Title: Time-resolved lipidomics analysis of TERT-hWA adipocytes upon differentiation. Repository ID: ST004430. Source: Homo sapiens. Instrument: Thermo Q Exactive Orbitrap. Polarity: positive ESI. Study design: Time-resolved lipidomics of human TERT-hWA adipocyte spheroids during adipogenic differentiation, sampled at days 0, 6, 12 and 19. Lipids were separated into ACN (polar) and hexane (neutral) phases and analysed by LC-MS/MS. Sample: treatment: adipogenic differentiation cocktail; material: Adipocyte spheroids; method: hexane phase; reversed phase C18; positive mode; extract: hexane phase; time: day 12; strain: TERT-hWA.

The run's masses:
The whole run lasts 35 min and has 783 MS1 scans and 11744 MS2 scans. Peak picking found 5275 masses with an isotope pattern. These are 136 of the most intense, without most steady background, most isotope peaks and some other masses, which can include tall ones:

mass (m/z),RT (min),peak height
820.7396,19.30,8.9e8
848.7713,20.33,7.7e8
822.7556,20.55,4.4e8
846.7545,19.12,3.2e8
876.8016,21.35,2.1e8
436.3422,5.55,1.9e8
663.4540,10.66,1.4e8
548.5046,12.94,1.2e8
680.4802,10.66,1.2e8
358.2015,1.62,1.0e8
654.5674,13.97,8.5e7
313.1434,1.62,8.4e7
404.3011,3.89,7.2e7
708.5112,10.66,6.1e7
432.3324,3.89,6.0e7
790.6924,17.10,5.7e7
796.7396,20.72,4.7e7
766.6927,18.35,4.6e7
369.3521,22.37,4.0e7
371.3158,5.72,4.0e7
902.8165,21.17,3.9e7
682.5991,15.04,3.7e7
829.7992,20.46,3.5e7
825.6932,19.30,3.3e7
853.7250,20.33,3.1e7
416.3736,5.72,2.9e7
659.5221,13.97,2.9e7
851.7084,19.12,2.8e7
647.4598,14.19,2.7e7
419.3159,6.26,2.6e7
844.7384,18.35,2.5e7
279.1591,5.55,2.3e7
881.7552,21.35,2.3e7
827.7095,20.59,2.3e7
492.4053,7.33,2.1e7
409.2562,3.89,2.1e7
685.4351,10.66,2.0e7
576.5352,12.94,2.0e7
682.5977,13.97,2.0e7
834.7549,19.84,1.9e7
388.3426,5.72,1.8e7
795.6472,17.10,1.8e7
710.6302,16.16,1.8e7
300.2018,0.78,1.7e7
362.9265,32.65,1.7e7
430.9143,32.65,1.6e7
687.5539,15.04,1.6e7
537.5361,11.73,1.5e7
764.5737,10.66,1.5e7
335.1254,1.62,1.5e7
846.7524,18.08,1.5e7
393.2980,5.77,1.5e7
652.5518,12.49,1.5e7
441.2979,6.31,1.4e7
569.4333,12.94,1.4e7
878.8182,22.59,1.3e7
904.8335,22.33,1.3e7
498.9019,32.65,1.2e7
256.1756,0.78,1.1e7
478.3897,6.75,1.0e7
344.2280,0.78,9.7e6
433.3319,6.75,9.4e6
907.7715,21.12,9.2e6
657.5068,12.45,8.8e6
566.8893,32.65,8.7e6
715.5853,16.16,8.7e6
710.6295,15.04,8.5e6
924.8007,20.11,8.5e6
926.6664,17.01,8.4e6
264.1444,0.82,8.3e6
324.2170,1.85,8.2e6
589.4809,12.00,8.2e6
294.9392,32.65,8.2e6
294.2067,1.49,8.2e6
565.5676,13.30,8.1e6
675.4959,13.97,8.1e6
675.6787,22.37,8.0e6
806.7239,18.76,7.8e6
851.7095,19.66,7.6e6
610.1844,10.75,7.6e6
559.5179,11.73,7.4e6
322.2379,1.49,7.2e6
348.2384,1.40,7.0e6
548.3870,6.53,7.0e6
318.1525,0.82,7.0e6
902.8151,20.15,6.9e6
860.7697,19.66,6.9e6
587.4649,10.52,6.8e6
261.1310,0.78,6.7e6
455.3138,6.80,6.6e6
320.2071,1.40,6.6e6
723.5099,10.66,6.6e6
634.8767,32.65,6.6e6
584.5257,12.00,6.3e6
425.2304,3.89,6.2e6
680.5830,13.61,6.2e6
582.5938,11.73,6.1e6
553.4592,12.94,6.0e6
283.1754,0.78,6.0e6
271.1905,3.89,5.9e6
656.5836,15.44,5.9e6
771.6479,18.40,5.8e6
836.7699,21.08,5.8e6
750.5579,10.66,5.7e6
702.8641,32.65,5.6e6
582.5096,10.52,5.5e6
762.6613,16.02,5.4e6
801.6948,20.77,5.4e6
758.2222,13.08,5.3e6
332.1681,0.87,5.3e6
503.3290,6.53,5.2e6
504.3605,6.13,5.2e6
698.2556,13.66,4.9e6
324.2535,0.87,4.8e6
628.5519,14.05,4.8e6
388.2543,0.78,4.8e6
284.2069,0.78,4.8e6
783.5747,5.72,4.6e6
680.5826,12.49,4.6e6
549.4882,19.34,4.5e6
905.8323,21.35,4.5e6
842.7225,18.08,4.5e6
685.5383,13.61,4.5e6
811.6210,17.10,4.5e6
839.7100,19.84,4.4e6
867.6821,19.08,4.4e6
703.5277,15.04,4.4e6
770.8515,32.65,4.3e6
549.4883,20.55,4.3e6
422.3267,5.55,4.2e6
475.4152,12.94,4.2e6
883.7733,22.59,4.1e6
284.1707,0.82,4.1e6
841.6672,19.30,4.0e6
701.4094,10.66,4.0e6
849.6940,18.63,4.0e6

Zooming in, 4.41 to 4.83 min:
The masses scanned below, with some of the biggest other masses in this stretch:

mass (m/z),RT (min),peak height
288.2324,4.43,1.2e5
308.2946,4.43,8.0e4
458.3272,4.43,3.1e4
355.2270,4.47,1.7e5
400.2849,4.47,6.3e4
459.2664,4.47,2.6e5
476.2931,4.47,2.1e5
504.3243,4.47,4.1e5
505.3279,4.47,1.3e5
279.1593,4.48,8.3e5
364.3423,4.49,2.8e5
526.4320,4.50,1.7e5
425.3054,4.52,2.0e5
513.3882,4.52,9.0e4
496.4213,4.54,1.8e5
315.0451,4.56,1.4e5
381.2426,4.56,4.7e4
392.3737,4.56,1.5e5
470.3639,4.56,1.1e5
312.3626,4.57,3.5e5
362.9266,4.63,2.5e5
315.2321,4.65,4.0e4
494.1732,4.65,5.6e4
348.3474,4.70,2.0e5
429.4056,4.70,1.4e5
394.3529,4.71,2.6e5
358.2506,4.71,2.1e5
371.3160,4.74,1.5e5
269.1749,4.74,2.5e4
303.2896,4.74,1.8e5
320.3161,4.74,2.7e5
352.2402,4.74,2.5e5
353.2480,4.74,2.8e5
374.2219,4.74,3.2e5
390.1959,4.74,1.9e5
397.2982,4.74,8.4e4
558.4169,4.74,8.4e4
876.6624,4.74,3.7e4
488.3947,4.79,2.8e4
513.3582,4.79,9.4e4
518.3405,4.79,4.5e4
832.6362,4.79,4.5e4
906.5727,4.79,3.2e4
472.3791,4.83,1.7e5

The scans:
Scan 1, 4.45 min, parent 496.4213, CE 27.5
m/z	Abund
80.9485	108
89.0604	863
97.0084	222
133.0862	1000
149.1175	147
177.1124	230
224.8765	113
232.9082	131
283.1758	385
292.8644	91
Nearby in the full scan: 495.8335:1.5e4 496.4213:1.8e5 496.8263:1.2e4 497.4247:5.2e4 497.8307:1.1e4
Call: Ion C26H58NO7+, likely [M+NH4]+ of C26H54O7; structure open. Confidence 0.92.
Peak formulas, by exact mass: 283.1758 = C12H27O7+; 149.1175 = C7H17O3+

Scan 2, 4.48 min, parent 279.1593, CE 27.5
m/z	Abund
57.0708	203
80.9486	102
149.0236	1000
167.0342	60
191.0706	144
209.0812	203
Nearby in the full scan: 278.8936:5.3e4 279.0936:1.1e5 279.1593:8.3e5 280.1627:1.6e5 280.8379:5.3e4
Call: Ion C16H23O4+, likely [M+H]+ of C16H22O4; structure open. Confidence 0.96.
Peak formulas, by exact mass: 209.0812 = C11H13O4+ (loss of C5H10); 191.0706 = C11H11O3+ (loss of C5H12O); 167.0342 = C8H7O4+; 149.0236 = C8H5O3+; 57.0708 = C4H9+
Possible structures for C16H22O4 [M+H]+ (probability): 6% 2-O-pentan-2-yl 1-O-propyl benzene-1,2-dicarboxylate, CCCOC(=O)c1ccccc1C(=O)OC(C)CCC; 4% Dibutyl phthalate, CCCCOC(=O)c1ccccc1C(=O)OCCCC; 3% Diisobutyl phthalate, CC(C)COC(=O)c1ccccc1C(=O)OCC(C)C; 87% other

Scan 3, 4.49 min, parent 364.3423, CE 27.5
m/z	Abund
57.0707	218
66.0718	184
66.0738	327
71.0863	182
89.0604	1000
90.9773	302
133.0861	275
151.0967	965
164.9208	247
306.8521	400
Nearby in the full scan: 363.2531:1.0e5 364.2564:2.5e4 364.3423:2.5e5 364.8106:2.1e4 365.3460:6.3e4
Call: [M+NH4]+ of C20H42O4; a weak lead is 2-[2-(2-tetradecoxyethoxy)ethoxy]ethanol, CCCCCCCCCCCCCCOCCOCCOCCO or something close to it. Confidence 0.59.
Peak formulas, by exact mass: 151.0967 = C6H15O4+; 71.0863 = C5H11+; 57.0707 = C4H9+

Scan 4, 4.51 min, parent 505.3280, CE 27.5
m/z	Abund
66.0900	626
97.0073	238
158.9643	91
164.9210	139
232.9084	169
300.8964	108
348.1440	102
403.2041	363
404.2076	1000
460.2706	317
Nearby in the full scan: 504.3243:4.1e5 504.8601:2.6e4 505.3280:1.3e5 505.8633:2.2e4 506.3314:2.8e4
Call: Mass differences fit C2H7N to 460.2706.

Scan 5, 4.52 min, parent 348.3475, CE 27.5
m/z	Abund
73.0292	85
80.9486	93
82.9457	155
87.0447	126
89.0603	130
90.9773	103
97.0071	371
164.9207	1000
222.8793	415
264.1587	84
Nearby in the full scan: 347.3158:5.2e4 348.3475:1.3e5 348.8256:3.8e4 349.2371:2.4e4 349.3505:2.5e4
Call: By mass alone: 89.0603 C4H9O2+, 87.0447 C4H7O2+, 73.0292 C3H5O2+.

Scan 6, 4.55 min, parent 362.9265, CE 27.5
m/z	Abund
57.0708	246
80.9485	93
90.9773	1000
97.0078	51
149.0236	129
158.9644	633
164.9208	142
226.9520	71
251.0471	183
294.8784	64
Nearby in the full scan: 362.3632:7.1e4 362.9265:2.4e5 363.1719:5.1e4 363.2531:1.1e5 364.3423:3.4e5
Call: Reads as salt cluster ion. Confidence 0.94. The spectrum may be mixed.

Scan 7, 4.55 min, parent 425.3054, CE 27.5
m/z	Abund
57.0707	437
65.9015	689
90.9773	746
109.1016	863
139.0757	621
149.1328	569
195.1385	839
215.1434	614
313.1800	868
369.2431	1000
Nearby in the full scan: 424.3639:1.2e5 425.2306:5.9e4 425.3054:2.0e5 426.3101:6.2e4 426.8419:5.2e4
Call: Ion C28H41O3+, likely [M+H]+ of C28H40O3; structure open. Confidence 0.85.
Peak formulas, by exact mass: 369.2431 = C24H33O3+ (loss of C4H8); 313.1800 = C20H25O3+; 215.1434 = C15H19O+; 195.1385 = C12H19O2+; 149.1328 = C11H17+; 139.0757 = C8H11O2+; 109.1016 = C8H13+; 57.0707 = C4H9+

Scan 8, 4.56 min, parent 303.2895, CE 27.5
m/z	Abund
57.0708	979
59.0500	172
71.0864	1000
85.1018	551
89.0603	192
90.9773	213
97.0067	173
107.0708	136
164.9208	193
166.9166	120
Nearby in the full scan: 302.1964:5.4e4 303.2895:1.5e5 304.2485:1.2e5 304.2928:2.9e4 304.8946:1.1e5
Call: Ion C18H39O3+, likely [M+H]+ of C18H38O3; structure open. Confidence 0.97. Likely class: Organooxygen compounds.
Peak formulas, by exact mass: 107.0708 = C4H11O3+; 85.1018 = C6H13+; 71.0864 = C5H11+; 59.0500 = C3H7O+; 57.0708 = C4H9+
Possible structures for C18H38O3 [M+H]+ (probability): 7% 2-(2-tetradecoxyethoxy)ethanol, CCCCCCCCCCCCCCOCCOCCO; 4% 2-(2-dodecoxypropoxy)propan-1-ol, CCCCCCCCCCCCOC(C)COC(C)CO; 89% other

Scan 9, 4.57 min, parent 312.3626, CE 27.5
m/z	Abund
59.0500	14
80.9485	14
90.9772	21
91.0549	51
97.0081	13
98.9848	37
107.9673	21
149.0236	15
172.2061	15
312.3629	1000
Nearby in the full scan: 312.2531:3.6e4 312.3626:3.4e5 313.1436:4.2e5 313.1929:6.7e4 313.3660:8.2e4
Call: By mass alone: 172.2061 C11H26N+, 91.0549 C7H7+, 59.0500 C3H7O+. Commonly read as 91.0549 (benzyl or tropylium), though other structures fit.

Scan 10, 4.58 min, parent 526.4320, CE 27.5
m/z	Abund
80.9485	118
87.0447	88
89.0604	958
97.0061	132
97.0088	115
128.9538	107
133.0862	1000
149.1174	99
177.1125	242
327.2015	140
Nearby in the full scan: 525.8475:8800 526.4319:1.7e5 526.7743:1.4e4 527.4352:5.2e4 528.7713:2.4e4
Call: Ion C27H60NO8+, likely [M+NH4]+ of C27H56O8; structure open. Confidence 0.89. Likely class: Organooxygen compounds.
Peak formulas, by exact mass: 327.2015 = C14H31O8+; 149.1174 = C7H17O3+; 87.0447 = C4H7O2+
Possible structures for C27H56O8 [M+NH4]+ (probability): 27% CCCCCCCCCCCCCOCCOCCOCCOCCOCCOCCOCCO; 7% CC(C)CCCCCCCCCCOCCOCCOCCOCCOCCOCCOCCO; 4% CCCCCCCCCCCC(C)OCCOCCOCCOCCOCCOCCOCCO (in silico); 62% other

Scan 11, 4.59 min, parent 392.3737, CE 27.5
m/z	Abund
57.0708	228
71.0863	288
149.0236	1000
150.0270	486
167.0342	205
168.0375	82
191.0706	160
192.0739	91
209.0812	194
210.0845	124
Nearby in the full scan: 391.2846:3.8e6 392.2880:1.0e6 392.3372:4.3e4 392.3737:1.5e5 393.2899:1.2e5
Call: Tentative composition C22H50NO4+. The spectrum may be mixed.

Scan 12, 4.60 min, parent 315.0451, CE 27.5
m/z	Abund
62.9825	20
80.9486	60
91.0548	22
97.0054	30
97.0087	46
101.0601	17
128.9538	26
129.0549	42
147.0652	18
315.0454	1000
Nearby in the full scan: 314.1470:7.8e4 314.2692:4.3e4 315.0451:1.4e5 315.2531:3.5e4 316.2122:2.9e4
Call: By mass alone: 101.0601 C5H9O2+, 91.0548 C7H7+. Commonly read as 91.0548 (benzyl or tropylium), though other structures fit.

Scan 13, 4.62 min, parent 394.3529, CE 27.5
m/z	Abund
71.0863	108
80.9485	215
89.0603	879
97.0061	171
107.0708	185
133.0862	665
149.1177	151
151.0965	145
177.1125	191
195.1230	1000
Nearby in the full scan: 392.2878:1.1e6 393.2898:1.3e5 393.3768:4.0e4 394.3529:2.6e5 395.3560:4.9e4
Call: Ion C21H48NO5+, likely [M+NH4]+ of C21H44O5; structure open. Confidence 0.93. Likely class: Organooxygen compounds.
Peak formulas, by exact mass: 195.1230 = C8H19O5+; 151.0965 = C6H15O4+; 149.1177 = C7H17O3+; 107.0708 = C4H11O3+; 71.0863 = C5H11+

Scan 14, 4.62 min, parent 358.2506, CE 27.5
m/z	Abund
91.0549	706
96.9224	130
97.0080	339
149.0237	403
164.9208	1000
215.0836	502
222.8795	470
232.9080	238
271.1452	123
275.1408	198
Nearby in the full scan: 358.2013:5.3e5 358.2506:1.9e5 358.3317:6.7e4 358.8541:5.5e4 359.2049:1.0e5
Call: By mass alone: 91.0549 C7H7+. Commonly read as 91.0549 (benzyl or tropylium), though other structures fit. The spectrum may be mixed.

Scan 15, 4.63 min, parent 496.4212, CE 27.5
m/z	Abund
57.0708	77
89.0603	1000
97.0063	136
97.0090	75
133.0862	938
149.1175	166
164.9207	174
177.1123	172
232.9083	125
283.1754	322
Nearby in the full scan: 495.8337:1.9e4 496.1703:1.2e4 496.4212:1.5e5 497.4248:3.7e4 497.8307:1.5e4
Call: Ion C26H58NO7+, likely [M+NH4]+ of C26H54O7; structure open. Confidence 0.92.
Peak formulas, by exact mass: 283.1754 = C12H27O7+; 149.1175 = C7H17O3+; 57.0708 = C4H9+

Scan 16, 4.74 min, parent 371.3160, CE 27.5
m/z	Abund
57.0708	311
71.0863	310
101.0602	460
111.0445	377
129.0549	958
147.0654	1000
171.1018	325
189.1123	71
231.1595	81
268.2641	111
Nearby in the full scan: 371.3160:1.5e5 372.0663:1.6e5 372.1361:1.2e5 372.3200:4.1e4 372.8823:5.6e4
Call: Level 3: C22H42O4 | [M+H]+ | Di(2-ethylhexyl) adipate or isomer | CCCCC(CC)COC(=O)CCCCC(=O)OCC(CC)CCCC. Class: Fatty Acyls.
Peak formulas, by exact mass: 147.0654 = C6H11O4+; 129.0549 = C6H9O3+; 111.0445 = C6H7O2+; 101.0602 = C5H9O2+; 71.0863 = C5H11+; 57.0708 = C4H9+

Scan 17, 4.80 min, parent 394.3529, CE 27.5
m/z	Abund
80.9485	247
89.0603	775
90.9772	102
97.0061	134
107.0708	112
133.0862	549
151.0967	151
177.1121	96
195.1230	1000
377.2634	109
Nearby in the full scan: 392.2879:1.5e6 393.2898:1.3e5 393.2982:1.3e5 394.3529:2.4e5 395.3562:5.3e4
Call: Ion C21H48NO5+, likely [M+NH4]+ of C21H44O5; structure open. Confidence 0.94. Likely class: Organooxygen compounds.
Peak formulas, by exact mass: 195.1230 = C8H19O5+; 151.0967 = C6H15O4+; 107.0708 = C4H11O3+
Possible structures for C21H44O5 [M+NH4]+ (probability): 13% 2-[2-[2-(2-tridecoxyethoxy)ethoxy]ethoxy]ethanol, CCCCCCCCCCCCCOCCOCCOCCOCCO; 6% 2-[2-[2-(2-tridecan-7-yloxyethoxy)ethoxy]ethoxy]ethanol, CCCCCCC(CCCCCC)OCCOCCOCCOCCO; 4% CCCCCCCCCCCC(C)OCCOCCOCCOCCO (in silico); 77% other

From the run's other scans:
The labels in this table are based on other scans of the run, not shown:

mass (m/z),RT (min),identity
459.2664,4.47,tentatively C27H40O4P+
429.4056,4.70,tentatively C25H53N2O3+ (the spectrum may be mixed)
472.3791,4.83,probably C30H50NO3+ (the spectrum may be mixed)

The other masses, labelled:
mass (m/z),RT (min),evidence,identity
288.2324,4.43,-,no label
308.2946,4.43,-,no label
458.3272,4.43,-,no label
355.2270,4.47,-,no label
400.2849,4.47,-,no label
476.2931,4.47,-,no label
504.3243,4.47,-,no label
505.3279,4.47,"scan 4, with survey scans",probably an isotope peak of 504.3243
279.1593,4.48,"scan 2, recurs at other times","probably C16H22O4 [M+H]+ (perhaps background, or a peak's tail)"
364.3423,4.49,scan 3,"tentatively 2-[2-(2-tetradecoxyethoxy)ethoxy]ethanol or an isomer, C20H42O4 [M+NH4]+, usually a lab contaminant"
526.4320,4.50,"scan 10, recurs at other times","probably C27H56O8 [M+NH4]+ (perhaps background, or a peak's tail)"
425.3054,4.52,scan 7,probably C28H40O3 [M+H]+
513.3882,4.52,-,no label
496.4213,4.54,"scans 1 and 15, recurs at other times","probably C26H54O7 [M+NH4]+ (perhaps background, or a peak's tail)"
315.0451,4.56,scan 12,no label
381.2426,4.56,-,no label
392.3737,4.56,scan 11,tentatively C22H50NO4+ (the spectrum may be mixed)
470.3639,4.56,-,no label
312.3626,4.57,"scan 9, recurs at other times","no label (perhaps background, or a peak's tail)"
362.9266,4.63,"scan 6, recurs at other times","probably a salt cluster ion (perhaps background, or a peak's tail)"
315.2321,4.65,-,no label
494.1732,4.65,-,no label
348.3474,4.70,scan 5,no label
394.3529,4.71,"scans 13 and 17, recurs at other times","probably C21H44O5 [M+NH4]+ (perhaps background, or a peak's tail)"
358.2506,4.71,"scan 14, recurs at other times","no label (perhaps background, or a peak's tail)"
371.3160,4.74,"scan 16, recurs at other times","tentatively Di(2-ethylhexyl) adipate or an isomer, C22H42O4 [M+H]+, usually a lab contaminant (perhaps background, or a peak's tail)"
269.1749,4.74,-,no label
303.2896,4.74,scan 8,probably C18H38O3 [M+H]+
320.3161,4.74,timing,probably [M+NH4]+ of the molecule that gives 303.2896 (C18H38O3)
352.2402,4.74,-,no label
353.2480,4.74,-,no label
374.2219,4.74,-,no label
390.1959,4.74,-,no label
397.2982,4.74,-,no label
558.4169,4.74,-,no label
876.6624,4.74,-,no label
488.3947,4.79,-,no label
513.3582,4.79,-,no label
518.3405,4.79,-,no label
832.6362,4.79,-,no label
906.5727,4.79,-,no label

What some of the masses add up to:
- At 4.74 min, 2 masses probably come from one molecule, C18H38O3: 303.2896 [M+H]+ and 320.3161 [M+NH4]+.